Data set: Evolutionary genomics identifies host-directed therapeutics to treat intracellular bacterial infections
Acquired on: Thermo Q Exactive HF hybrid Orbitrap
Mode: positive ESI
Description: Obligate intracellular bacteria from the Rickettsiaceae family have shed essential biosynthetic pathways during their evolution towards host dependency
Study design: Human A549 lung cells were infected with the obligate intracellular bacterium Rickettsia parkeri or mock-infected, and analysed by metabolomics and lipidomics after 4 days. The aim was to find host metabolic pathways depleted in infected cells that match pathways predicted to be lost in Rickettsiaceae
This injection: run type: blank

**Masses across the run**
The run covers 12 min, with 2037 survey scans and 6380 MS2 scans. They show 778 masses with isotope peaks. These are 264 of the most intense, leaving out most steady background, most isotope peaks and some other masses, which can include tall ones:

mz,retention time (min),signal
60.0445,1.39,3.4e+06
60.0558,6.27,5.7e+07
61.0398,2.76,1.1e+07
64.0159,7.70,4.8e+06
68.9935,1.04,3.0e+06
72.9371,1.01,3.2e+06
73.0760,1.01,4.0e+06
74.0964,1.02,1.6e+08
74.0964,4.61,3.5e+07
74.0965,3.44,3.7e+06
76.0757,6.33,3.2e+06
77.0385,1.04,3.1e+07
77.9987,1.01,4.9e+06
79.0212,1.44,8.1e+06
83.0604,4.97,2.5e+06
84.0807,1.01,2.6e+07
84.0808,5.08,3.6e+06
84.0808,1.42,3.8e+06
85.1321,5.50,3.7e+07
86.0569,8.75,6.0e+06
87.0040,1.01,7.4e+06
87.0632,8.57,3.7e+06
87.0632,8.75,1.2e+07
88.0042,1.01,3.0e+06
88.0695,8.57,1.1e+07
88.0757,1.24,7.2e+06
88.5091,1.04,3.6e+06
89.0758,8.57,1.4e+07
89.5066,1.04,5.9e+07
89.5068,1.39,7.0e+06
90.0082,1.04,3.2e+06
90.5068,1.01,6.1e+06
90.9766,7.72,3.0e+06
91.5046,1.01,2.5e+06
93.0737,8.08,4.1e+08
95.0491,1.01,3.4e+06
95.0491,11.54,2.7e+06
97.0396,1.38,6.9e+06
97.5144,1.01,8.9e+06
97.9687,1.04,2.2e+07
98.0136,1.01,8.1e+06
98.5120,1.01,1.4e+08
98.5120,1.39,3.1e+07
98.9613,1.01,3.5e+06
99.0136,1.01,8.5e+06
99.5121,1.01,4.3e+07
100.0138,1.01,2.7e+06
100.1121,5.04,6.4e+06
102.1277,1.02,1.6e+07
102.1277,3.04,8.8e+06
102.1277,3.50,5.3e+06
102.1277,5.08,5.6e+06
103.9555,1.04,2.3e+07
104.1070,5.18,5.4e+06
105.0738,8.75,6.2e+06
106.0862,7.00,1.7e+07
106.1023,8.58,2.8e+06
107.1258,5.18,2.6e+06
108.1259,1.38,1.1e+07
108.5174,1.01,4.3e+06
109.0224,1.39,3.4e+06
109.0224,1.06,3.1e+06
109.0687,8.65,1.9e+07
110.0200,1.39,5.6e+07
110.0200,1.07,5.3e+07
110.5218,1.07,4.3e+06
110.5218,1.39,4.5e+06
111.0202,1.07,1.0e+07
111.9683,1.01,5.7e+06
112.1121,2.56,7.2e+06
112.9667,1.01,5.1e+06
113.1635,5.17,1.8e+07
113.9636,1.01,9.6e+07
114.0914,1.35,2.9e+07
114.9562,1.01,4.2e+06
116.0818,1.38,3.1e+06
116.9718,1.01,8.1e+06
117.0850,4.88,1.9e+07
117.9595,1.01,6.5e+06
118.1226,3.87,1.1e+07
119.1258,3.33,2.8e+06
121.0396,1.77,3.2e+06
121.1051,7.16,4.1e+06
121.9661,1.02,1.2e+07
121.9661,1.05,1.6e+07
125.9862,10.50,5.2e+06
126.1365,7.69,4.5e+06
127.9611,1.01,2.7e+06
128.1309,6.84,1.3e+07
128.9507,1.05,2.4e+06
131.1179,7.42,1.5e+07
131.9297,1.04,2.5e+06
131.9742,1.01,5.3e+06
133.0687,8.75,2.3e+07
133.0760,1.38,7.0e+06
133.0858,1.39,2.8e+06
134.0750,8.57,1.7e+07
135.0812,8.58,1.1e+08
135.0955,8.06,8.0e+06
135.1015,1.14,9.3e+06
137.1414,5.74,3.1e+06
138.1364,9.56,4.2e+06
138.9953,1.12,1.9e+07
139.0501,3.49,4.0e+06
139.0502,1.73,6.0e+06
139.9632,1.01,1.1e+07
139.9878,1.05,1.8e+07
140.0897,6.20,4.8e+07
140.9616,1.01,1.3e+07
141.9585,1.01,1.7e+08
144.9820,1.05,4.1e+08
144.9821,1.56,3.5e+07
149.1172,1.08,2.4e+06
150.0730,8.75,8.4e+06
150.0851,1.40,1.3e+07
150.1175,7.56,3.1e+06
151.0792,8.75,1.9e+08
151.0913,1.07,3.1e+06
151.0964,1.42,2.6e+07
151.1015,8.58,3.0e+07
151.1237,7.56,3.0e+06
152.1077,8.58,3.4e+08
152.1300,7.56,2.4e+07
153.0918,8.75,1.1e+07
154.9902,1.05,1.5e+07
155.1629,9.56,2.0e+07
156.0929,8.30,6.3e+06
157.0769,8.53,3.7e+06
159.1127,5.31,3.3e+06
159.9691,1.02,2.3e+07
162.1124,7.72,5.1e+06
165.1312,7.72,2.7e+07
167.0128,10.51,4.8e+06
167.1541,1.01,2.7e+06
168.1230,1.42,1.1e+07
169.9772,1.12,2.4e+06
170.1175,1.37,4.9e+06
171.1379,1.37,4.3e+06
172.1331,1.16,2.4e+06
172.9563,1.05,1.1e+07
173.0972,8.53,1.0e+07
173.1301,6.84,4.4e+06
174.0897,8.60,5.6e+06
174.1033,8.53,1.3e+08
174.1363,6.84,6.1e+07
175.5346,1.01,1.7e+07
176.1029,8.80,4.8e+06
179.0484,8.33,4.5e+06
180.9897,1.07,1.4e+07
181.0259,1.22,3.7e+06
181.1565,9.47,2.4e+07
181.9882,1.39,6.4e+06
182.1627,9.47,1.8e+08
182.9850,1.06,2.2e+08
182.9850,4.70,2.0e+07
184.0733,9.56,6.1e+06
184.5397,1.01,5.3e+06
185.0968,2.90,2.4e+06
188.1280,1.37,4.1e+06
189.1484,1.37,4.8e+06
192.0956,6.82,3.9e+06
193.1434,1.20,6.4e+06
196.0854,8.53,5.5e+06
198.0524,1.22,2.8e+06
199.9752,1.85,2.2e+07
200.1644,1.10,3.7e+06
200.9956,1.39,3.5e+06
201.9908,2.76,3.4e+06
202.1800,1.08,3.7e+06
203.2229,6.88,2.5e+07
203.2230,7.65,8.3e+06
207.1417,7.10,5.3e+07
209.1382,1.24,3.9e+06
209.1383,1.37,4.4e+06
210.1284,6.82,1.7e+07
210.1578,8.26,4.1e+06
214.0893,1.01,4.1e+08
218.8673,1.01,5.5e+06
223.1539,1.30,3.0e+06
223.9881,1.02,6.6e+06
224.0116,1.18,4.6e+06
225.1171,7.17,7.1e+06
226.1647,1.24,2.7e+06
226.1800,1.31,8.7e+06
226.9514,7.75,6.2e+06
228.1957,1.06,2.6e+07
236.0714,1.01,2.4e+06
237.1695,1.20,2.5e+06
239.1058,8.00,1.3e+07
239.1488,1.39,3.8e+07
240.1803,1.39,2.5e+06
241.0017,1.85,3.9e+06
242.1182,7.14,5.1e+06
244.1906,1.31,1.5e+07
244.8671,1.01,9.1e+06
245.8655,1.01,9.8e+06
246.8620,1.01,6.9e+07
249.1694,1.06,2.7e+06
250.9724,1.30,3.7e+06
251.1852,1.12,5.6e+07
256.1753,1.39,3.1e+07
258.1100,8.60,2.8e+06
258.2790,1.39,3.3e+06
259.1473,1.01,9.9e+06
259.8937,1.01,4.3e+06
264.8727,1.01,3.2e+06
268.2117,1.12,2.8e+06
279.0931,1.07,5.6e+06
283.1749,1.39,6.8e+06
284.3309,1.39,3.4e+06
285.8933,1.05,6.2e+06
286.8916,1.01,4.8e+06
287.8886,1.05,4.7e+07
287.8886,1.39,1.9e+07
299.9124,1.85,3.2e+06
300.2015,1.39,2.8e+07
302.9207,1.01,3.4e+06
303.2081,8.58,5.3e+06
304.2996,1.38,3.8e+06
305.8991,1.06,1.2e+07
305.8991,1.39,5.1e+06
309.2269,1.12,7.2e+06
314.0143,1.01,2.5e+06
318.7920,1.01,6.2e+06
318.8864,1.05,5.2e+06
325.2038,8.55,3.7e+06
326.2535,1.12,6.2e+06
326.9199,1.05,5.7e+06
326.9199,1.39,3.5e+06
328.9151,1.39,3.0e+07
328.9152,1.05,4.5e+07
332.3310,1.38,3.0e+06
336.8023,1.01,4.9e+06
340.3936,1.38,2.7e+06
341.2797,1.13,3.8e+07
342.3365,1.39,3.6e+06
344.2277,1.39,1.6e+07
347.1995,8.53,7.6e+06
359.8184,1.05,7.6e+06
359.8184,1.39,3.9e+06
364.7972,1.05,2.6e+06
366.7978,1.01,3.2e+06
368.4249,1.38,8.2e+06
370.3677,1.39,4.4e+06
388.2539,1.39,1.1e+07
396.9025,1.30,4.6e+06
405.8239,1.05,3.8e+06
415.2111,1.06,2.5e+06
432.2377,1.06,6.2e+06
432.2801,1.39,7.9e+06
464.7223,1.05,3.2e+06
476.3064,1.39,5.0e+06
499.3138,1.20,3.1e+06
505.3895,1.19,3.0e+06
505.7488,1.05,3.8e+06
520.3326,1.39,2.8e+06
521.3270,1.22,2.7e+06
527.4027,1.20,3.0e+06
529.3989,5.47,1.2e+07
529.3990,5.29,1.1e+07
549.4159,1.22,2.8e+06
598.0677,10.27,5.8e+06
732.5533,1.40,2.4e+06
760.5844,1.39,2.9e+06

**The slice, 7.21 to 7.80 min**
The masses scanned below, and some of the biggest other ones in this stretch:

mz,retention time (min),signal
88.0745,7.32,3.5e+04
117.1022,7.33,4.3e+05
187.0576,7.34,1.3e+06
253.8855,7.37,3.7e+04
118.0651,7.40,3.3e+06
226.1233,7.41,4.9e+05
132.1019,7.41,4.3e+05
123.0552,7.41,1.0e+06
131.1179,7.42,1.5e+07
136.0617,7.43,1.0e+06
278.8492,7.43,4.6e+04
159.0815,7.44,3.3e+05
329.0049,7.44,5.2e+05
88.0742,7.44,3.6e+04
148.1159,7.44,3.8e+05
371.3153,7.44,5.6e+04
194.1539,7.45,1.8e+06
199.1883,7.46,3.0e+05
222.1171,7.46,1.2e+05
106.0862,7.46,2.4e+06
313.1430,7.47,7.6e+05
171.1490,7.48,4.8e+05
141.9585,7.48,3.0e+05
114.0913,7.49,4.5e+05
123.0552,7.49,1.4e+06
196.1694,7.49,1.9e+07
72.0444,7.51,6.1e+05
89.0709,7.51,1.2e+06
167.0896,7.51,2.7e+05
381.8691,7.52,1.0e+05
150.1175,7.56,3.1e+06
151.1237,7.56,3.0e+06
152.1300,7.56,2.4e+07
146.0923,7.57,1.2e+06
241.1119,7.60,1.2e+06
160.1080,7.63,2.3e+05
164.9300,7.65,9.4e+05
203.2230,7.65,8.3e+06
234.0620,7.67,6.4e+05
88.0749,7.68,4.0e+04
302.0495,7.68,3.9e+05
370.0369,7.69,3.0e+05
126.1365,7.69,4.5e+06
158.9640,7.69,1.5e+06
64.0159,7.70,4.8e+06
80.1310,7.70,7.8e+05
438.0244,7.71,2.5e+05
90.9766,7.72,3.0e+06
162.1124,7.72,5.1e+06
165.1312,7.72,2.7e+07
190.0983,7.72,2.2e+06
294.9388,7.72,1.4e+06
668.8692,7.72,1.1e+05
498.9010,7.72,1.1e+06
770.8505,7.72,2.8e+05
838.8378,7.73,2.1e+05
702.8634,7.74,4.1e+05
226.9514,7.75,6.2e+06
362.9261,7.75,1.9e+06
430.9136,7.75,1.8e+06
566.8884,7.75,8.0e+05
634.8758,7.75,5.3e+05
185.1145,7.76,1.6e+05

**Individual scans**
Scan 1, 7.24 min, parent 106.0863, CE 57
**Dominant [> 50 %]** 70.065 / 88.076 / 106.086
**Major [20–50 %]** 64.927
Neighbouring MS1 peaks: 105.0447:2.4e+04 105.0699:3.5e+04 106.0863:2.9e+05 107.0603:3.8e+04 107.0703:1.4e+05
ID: [M+H]+ of C4H11NO2, probably Diethanolamine, OCCNCCO. Confidence 0.87. Likely class: Organonitrogen compounds.
Chance of each structure for C4H11NO2 [M+H]+: Diethanolamine, OCCNCCO (0.87); other (0.13)
Peaks: 70.065 C4H8N+ (2 H2O lost); 88.076 C4H10NO+ (H2O lost); 106.086 C4H12NO2+ precursor

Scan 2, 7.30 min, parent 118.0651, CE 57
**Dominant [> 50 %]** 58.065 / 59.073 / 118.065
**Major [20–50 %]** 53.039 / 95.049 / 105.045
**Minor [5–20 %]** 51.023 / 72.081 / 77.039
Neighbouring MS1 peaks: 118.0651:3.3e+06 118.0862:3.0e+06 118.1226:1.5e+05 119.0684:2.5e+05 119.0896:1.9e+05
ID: Ion formula C8H8N+; adduct and structure open.

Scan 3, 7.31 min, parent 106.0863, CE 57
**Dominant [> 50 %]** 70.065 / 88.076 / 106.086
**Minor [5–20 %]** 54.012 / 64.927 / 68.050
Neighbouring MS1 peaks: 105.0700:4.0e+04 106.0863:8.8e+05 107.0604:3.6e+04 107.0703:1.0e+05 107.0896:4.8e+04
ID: [M+H]+ of C4H11NO2, probably Diethanolamine, OCCNCCO. Confidence 0.87. Likely class: Organonitrogen compounds.
Chance of each structure for C4H11NO2 [M+H]+: Diethanolamine, OCCNCCO (0.87); other (0.13)
Peaks: 70.065 C4H8N+ (2 H2O lost); 88.076 C4H10NO+ (H2O lost); 106.086 C4H12NO2+ precursor

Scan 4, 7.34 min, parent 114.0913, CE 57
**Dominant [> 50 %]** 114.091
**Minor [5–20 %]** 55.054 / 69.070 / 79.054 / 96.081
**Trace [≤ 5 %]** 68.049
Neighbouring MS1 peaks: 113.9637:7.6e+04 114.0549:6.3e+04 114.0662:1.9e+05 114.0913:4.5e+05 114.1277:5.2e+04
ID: Ion formula C6H12NO+; adduct and structure open. Confidence 1.00.
Peaks: 55.054 C4H7+ (C2H5NO lost); 68.049 C4H6N+ (C2H6O lost); 69.070 C5H9+ (CH3NO lost); 79.054 C6H7+ (H2O + NH3 lost); 96.081 C6H10N+ (H2O lost); 114.091 C6H12NO+ precursor

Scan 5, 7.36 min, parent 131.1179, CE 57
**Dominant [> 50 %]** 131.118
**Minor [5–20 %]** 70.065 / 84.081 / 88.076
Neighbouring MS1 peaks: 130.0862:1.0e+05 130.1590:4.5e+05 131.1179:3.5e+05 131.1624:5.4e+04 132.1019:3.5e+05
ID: Likely formula C6H14N2O ([M+H]+, ion C6H15N2O+). Confidence 0.88.
Chance of each structure for C6H14N2O [M+H]+: 1-Piperazineethanol, OCCN1CCNCC1 (0.26); other (0.74)
Peaks: 70.065 C4H8N+ (C2H7NO lost); 84.081 C5H10N+ (CH5NO lost); 88.076 C4H10NO+ (C2H5N lost); 131.118 C6H15N2O+ precursor

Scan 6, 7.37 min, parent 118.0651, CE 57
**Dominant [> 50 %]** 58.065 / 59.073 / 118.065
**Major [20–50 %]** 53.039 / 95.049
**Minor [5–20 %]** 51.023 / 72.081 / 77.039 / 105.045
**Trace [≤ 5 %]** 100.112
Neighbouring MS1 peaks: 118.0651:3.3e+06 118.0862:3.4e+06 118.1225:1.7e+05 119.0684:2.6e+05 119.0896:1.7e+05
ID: Ion formula C8H8N+; adduct and structure open. The spectrum may be mixed.

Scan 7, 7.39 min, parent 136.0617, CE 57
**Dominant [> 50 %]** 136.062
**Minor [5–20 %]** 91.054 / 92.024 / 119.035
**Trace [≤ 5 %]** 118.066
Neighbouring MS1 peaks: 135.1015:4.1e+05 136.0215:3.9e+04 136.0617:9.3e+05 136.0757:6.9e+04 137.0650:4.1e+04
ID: Ion formula C5H6N5+; adduct and structure open. Confidence 1.00. Likely class: Imidazopyrimidines.
Peaks: 92.024 C4H2N3+ (CH4N2 lost); 119.035 C5H3N4+ (NH3 lost); 136.062 C5H6N5+ precursor

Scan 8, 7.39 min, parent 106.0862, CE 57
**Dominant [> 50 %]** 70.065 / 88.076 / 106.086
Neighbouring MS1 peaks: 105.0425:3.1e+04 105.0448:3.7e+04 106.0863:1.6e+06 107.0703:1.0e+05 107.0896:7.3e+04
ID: Likely formula C4H11NO2 ([M+H]+, ion C4H12NO2+). Confidence 0.86.
Chance of each structure for C4H11NO2 [M+H]+: Diethanolamine, OCCNCCO (0.07); 1-[hydroxy(methyl)amino]propan-2-ol, CC(O)CN(C)O (0.07); 1-(methylamino)propane-2,2-diol, CNCC(C)(O)O (0.04); 1-aminobutane-1,3-diol, CC(O)CC(N)O (0.04); 2-(methylamino)propane-1,1-diol, CNC(C)C(O)O (0.03); other (0.75)
Peaks: 70.065 C4H8N+ (2 H2O lost); 88.076 C4H10NO+ (H2O lost); 106.086 C4H12NO2+ precursor

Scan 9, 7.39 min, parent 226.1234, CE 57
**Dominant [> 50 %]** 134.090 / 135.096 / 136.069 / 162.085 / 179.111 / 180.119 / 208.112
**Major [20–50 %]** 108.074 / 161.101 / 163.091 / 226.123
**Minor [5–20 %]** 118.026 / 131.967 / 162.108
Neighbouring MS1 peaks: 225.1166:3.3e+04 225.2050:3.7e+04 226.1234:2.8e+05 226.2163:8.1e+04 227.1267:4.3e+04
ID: Neutral losses: H2O to 208.112, CH2O2 to 180.119, CH2O2 + H2O to 162.108.

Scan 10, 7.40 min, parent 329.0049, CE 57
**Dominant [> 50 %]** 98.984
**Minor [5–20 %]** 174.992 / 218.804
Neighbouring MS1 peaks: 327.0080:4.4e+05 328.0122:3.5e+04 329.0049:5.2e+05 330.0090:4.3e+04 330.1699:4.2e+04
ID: [M+H]+ of C9H18Cl3O4P; a weak lead is Tris(1-chloro-2-propyl)phosphate, CC(CCl)OP(=O)(OC(C)CCl)OC(C)CCl or something close to it. Confidence 0.62. Likely class: Organic phosphoric acids and derivatives. The selected precursor is its M+2 isotope peak.

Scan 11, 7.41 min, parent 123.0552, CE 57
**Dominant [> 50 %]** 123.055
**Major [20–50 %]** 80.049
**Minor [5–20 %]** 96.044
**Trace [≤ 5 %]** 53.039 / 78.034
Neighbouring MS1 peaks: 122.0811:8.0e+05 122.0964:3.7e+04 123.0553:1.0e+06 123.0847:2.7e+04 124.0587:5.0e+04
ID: [M+H]+ of C6H6N2O, probably Nicotinamide, NC(=O)c1cccnc1. Confidence 0.88. Likely class: Pyridines and derivatives.
Chance of each structure for C6H6N2O [M+H]+: Nicotinamide, NC(=O)c1cccnc1 (0.88); other (0.12)
Peaks: 53.039 C4H5+ (C2H2N2O lost); 78.034 C5H4N+ (CH3NO lost); 80.049 C5H6N+ (HNCO lost); 96.044 C5H6NO+ (HCN lost); 123.055 C6H7N2O+ precursor

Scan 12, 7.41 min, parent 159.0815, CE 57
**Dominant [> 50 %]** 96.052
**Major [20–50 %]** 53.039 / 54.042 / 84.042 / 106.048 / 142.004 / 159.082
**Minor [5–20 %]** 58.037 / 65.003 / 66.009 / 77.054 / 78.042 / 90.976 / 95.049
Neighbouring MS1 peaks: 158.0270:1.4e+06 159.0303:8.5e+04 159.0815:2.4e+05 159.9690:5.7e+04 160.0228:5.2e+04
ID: Fragments with one fitting formula: 53.039 C4H5+.

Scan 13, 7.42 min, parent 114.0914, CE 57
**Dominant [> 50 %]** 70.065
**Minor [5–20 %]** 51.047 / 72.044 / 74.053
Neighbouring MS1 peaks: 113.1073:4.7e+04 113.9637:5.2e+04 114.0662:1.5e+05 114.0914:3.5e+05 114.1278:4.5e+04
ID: Likely formula C6H11NO ([M+H]+, ion C6H12NO+). Confidence 0.77.
Chance of each structure for C6H11NO [M+H]+: 2,4,5-trimethyl-2,5-dihydro-1,3-oxazole, CC1=NC(C)OC1C (0.14); other (0.86)
Peaks: 70.065 C4H8N+ (C2H4O lost); 72.044 C3H6NO+ (C3H6 lost)

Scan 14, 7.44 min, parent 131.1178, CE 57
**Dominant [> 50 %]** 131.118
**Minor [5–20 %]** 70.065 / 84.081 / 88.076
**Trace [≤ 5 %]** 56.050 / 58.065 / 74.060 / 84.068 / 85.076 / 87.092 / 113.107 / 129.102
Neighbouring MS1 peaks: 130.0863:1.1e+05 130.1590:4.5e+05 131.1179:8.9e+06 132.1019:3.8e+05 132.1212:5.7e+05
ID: C6H14N2O, [M+H]+: 1-Piperazineethanol or an isomer (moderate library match). OCCN1CCNCC1.
Peaks: 56.050 C3H6N+ (C3H9NO lost); 58.065 C3H8N+ (C3H7NO lost); 70.065 C4H8N+ (C2H7NO lost); 84.081 C5H10N+ (CH5NO lost); 88.076 C4H10NO+ (C2H5N lost); 113.107 C6H13N2+ (H2O lost); 131.118 C6H15N2O+ precursor

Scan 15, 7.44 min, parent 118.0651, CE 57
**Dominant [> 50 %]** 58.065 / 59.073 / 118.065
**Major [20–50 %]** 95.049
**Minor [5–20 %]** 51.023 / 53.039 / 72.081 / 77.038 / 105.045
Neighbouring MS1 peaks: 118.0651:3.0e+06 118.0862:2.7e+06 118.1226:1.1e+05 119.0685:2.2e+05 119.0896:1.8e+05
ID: Ion formula C8H8N+; adduct and structure open.

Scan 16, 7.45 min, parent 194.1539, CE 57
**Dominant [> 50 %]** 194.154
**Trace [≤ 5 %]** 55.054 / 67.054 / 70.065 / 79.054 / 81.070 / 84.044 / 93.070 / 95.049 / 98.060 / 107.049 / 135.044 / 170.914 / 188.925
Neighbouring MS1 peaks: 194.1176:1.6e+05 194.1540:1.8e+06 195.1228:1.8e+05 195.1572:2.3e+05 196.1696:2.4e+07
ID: Likely formula C12H19NO ([M+H]+, ion C12H20NO+). Confidence 0.73.
Chance of each structure for C12H19NO [M+H]+: 1-azatricyclo[7.3.1.05,13]tridecan-2-one, O=C1CCC2CCCC3CCCN1C32 (0.17); other (0.83)
Peaks: 55.054 C4H7+; 67.054 C5H7+; 70.065 C4H8N+; 79.054 C6H7+; 81.070 C6H9+; 84.044 C4H6NO+; 93.070 C7H9+; 95.049 C6H7O+ (C6H13N lost); 98.060 C5H8NO+ (C7H12 lost); 107.049 C7H7O+ (C5H13N lost); 194.154 C12H20NO+ precursor

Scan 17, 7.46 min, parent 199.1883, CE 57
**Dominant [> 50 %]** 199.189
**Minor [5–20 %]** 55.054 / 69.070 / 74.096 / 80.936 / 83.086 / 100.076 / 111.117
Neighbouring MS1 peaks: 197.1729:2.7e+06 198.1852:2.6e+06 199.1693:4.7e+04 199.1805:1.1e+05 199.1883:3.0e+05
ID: [M+H]+ of C12H23NO; best candidate, uncertain: Azacyclotridecan-2-one, O=C1CCCCCCCCCCCN1. The selected precursor is its M+1 isotope peak. Confidence 0.56.

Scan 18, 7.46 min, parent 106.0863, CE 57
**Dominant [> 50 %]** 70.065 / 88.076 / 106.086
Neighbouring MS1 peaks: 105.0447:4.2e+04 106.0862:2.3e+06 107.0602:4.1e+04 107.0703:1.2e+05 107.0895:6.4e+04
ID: [M+H]+ of C4H11NO2; probably Diethanolamine, OCCNCCO or a near isomer. Confidence 0.84. Likely class: Organonitrogen compounds.
Chance of each structure for C4H11NO2 [M+H]+: Diethanolamine, OCCNCCO (0.48); other (0.52)
Peaks: 70.065 C4H8N+ (2 H2O lost); 88.076 C4H10NO+ (H2O lost); 106.086 C4H12NO2+ precursor

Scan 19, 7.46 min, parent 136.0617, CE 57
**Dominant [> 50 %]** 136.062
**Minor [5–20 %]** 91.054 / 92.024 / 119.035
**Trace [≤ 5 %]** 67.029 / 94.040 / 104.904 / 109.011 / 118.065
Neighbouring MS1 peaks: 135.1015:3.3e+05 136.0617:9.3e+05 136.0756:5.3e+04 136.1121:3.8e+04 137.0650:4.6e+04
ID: Ion formula C5H6N5+; adduct and structure open. Confidence 1.00. Likely class: Imidazopyrimidines.
Peaks: 67.029 C3H3N2+ (C2H3N3 lost); 92.024 C4H2N3+ (CH4N2 lost); 94.040 C4H4N3+ (CH2N2 lost); 119.035 C5H3N4+ (NH3 lost); 136.062 C5H6N5+ precursor

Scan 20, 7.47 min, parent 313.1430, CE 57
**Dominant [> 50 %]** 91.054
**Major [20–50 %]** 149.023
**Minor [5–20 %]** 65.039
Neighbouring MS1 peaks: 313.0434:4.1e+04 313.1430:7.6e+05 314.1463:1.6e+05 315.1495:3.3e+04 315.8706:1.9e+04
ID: [M+H]+ of C19H20O4; probably Benzyl butyl phthalate, CCCCOC(=O)c1ccccc1C(=O)OCc1ccccc1 or a near isomer. Confidence 0.84. Likely class: Benzene and substituted derivatives.
Peaks: 65.039 C5H5+; 91.054 C7H7+; 149.023 C8H5O3+

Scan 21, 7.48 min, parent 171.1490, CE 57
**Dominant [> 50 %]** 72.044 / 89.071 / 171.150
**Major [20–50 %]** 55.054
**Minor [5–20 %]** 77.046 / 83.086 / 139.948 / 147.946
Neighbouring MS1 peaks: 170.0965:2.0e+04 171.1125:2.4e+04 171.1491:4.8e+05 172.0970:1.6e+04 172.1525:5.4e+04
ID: [M+H]+ of C9H18N2O, probably 3-Cyclohexyl-1,1-dimethylurea, CN(C)C(=O)NC1CCCCC1. Confidence 0.71.
Chance of each structure for C9H18N2O [M+H]+: 3-Cyclohexyl-1,1-dimethylurea, CN(C)C(=O)NC1CCCCC1 (0.71); other (0.29)
Peaks: 55.054 C4H7+; 72.044 C3H6NO+ (C6H13N lost); 83.086 C6H11+ (piece *C1CCCCC1); 89.071 C3H9N2O+ (C6H10 lost); 171.150 C9H19N2O+ precursor

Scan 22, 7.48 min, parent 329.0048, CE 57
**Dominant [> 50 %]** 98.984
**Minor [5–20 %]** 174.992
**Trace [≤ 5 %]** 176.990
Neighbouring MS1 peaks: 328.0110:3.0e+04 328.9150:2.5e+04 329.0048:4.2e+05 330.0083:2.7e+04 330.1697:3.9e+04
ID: Best ion formula, uncertain: C9H19Cl3O4P+. Confidence 0.85. Likely class: Organic phosphoric acids and derivatives. The selected precursor is its M+2 isotope peak.

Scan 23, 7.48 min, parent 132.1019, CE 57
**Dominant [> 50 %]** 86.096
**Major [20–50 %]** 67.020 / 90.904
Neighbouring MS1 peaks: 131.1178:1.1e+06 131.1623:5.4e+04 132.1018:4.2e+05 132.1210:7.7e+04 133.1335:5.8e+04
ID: Likely formula C6H13NO2 ([M+H]+, ion C6H14NO2+). Confidence 0.80. Likely class: Carboxylic acids and derivatives.
Chance of each structure for C6H13NO2 [M+H]+: Isoleucine, CCC(C)C(N)C(=O)O (0.27); Leucine, CC(C)CC(N)C(=O)O (0.03); other (0.70)
Peaks: 86.096 C5H12N+ (CH2O2 lost)

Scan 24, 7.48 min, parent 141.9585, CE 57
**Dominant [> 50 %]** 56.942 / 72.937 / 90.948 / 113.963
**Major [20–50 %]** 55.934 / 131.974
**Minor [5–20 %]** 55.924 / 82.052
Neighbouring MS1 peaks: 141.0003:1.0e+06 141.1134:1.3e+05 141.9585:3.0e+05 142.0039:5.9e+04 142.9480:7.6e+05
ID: Likely inorganic or metal-containing ion. Confidence 0.80.

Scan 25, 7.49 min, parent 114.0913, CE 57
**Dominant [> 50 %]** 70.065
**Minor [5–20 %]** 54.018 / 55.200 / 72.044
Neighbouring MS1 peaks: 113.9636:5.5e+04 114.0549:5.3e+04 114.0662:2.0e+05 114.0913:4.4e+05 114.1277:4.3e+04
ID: Likely formula C6H11NO ([M+H]+, ion C6H12NO+). Confidence 0.77.
Chance of each structure for C6H11NO [M+H]+: 2,4,5-trimethyl-2,5-dihydro-1,3-oxazole, CC1=NC(C)OC1C (0.11); other (0.89)
Peaks: 70.065 C4H8N+ (C2H4O lost); 72.044 C3H6NO+ (C3H6 lost)

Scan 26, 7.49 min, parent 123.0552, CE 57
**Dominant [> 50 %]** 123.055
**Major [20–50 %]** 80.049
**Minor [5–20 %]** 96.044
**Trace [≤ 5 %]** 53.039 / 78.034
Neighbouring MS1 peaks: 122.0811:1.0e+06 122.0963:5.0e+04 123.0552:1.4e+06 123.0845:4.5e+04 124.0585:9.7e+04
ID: [M+H]+ of C6H6N2O, probably Nicotinamide, NC(=O)c1cccnc1. Confidence 0.88. Likely class: Pyridines and derivatives.
Chance of each structure for C6H6N2O [M+H]+: Nicotinamide, NC(=O)c1cccnc1 (0.88); other (0.12)
Peaks: 53.039 C4H5+ (C2H2N2O lost); 78.034 C5H4N+ (CH3NO lost); 80.049 C5H6N+ (HNCO lost); 96.044 C5H6NO+ (HCN lost); 123.055 C6H7N2O+ precursor

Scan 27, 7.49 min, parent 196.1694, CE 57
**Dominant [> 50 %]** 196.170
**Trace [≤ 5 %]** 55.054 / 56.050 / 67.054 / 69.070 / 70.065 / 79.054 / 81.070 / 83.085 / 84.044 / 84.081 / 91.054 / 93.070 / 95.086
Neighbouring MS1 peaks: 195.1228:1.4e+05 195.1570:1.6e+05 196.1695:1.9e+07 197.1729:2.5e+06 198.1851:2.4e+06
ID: Likely formula C12H21NO ([M+H]+, ion C12H22NO+). Confidence 0.75.
Chance of each structure for C12H21NO [M+H]+: 5-[(E)-oct-1-enyl]pyrrolidin-2-one, CCCCCCC=CC1CCC(=O)N1 (0.17); other (0.83)
Peaks: 55.054 C4H7+; 56.050 C3H6N+; 67.054 C5H7+; 69.070 C5H9+; 70.065 C4H8N+; 79.054 C6H7+; 81.070 C6H9+; 83.085 C6H11+; 84.044 C4H6NO+; 84.081 C5H10N+; 91.054 C7H7+; 93.070 C7H9+; 95.086 C7H11+; 196.170 C12H22NO+ precursor

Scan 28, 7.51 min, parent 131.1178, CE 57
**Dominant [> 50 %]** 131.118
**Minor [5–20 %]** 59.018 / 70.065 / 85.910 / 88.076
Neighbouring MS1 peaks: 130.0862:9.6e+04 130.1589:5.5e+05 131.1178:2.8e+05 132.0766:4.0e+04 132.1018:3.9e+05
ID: Likely formula C6H14N2O ([M+H]+, ion C6H15N2O+). Confidence 0.79.
Peaks: 70.065 C4H8N+ (C2H7NO lost); 88.076 C4H10NO+ (C2H5N lost); 131.118 C6H15N2O+ precursor

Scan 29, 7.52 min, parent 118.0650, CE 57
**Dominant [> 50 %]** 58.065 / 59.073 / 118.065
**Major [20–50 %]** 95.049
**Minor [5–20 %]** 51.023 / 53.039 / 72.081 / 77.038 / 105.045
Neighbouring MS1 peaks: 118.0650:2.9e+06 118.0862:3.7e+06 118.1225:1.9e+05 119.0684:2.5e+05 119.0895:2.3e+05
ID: Ion formula C8H8N+; adduct and structure open. The spectrum may be mixed.

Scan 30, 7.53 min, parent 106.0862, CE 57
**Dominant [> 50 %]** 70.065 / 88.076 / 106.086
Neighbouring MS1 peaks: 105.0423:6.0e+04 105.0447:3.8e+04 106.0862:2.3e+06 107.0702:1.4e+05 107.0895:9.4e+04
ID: [M+H]+ of C4H11NO2; probably Diethanolamine, OCCNCCO or a near isomer. Confidence 0.82. Likely class: Organonitrogen compounds.
Chance of each structure for C4H11NO2 [M+H]+: Diethanolamine, OCCNCCO (0.43); other (0.57)
Peaks: 70.065 C4H8N+ (2 H2O lost); 88.076 C4H10NO+ (H2O lost); 106.086 C4H12NO2+ precursor

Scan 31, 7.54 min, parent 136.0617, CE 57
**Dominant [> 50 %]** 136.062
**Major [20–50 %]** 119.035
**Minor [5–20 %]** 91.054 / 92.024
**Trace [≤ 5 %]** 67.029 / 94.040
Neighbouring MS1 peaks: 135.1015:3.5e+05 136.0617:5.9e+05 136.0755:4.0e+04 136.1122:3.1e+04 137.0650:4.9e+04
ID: Ion formula C5H6N5+; adduct and structure open. Confidence 1.00. Likely class: Imidazopyrimidines.
Peaks: 67.029 C3H3N2+ (C2H3N3 lost); 92.024 C4H2N3+ (CH4N2 lost); 94.040 C4H4N3+ (CH2N2 lost); 119.035 C5H3N4+ (NH3 lost); 136.062 C5H6N5+ precursor

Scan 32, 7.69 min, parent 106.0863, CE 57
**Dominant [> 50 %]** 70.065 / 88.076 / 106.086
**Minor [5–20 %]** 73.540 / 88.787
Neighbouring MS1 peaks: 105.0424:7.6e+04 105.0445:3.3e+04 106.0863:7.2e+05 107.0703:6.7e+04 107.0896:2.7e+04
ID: [M+H]+ of C4H11NO2, probably Diethanolamine, OCCNCCO. Confidence 0.87. Likely class: Organonitrogen compounds.
Chance of each structure for C4H11NO2 [M+H]+: Diethanolamine, OCCNCCO (0.87); other (0.13)
Peaks: 70.065 C4H8N+ (2 H2O lost); 88.076 C4H10NO+ (H2O lost); 106.086 C4H12NO2+ precursor

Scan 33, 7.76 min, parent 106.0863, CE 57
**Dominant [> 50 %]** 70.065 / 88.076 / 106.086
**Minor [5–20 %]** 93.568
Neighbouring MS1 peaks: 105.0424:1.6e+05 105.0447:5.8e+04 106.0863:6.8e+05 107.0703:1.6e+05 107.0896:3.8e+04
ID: [M+H]+ of C4H11NO2, probably Diethanolamine, OCCNCCO. Confidence 0.87. Likely class: Organonitrogen compounds.
Chance of each structure for C4H11NO2 [M+H]+: Diethanolamine, OCCNCCO (0.87); other (0.13)
Peaks: 70.065 C4H8N+ (2 H2O lost); 88.076 C4H10NO+ (H2O lost); 106.086 C4H12NO2+ precursor

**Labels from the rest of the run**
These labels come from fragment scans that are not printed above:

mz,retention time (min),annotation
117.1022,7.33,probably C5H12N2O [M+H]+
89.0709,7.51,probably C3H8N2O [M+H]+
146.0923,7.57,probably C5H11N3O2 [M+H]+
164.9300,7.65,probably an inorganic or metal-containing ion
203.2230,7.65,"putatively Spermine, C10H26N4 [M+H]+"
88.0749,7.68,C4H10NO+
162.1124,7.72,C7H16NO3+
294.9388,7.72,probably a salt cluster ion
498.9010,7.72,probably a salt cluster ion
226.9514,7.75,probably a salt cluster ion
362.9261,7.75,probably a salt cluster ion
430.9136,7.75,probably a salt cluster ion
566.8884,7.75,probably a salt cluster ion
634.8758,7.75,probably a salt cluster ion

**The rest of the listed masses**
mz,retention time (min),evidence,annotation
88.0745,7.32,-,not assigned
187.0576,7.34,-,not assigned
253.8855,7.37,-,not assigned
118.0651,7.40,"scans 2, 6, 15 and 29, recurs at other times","probably C8H8N+ (perhaps background, or a peak's tail)"
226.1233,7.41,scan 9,not assigned
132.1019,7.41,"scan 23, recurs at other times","probably C6H13NO2 [M+H]+ (perhaps background, or a peak's tail)"
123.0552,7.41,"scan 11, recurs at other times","likely Nicotinamide, C6H6N2O [M+H]+ (perhaps background, or a peak's tail)"
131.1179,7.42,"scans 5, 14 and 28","tentatively 1-Piperazineethanol or an isomer, C6H14N2O [M+H]+, usually a lab contaminant"
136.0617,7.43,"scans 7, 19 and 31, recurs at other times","C5H6N5+ (perhaps background, or a peak's tail)"
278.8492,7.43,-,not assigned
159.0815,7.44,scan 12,not assigned
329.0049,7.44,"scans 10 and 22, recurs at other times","perhaps an isotope peak of C9H19Cl3O4P+ (perhaps background, or a peak's tail)"
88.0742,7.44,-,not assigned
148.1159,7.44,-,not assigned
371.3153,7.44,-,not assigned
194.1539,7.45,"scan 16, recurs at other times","probably C12H19NO [M+H]+ (perhaps background, or a peak's tail)"
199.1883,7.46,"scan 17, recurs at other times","perhaps an isotope peak of C12H24NO+ (perhaps background, or a peak's tail)"
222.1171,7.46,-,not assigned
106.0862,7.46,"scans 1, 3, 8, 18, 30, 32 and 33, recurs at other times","likely Diethanolamine, C4H11NO2 [M+H]+, usually a lab contaminant (perhaps background, or a peak's tail)"
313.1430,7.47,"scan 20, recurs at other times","likely Benzyl butyl phthalate or an isomer, C19H20O4 [M+H]+, usually a lab contaminant (perhaps background, or a peak's tail)"
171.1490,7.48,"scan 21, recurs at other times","likely 3-Cyclohexyl-1,1-dimethylurea, C9H18N2O [M+H]+ (perhaps background, or a peak's tail)"
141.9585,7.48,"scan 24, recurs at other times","probably an inorganic or metal-containing ion (perhaps background, or a peak's tail)"
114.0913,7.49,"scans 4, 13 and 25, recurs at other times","probably C6H11NO [M+H]+ (perhaps background, or a peak's tail)"
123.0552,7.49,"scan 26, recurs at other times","likely Nicotinamide, C6H6N2O [M+H]+ (perhaps background, or a peak's tail)"
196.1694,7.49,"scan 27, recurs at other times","probably C12H21NO [M+H]+ (perhaps background, or a peak's tail)"
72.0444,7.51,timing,probably [M+H-NH3]+ of the molecule that gives 89.0709 (C3H8N2O)
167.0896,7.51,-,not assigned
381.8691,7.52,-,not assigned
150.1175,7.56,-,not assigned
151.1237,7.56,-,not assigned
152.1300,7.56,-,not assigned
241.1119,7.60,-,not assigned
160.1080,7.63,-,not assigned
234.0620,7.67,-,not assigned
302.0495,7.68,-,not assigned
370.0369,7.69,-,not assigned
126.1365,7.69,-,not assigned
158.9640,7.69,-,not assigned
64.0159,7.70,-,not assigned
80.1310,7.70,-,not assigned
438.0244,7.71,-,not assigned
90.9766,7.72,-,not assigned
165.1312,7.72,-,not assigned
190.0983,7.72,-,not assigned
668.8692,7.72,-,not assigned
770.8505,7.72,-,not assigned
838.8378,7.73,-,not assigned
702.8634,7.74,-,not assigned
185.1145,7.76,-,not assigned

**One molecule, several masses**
- At 7.51 min, 2 masses probably come from one molecule, C3H8N2O: 89.0709 [M+H]+ and 72.0444 [M+H-NH3]+.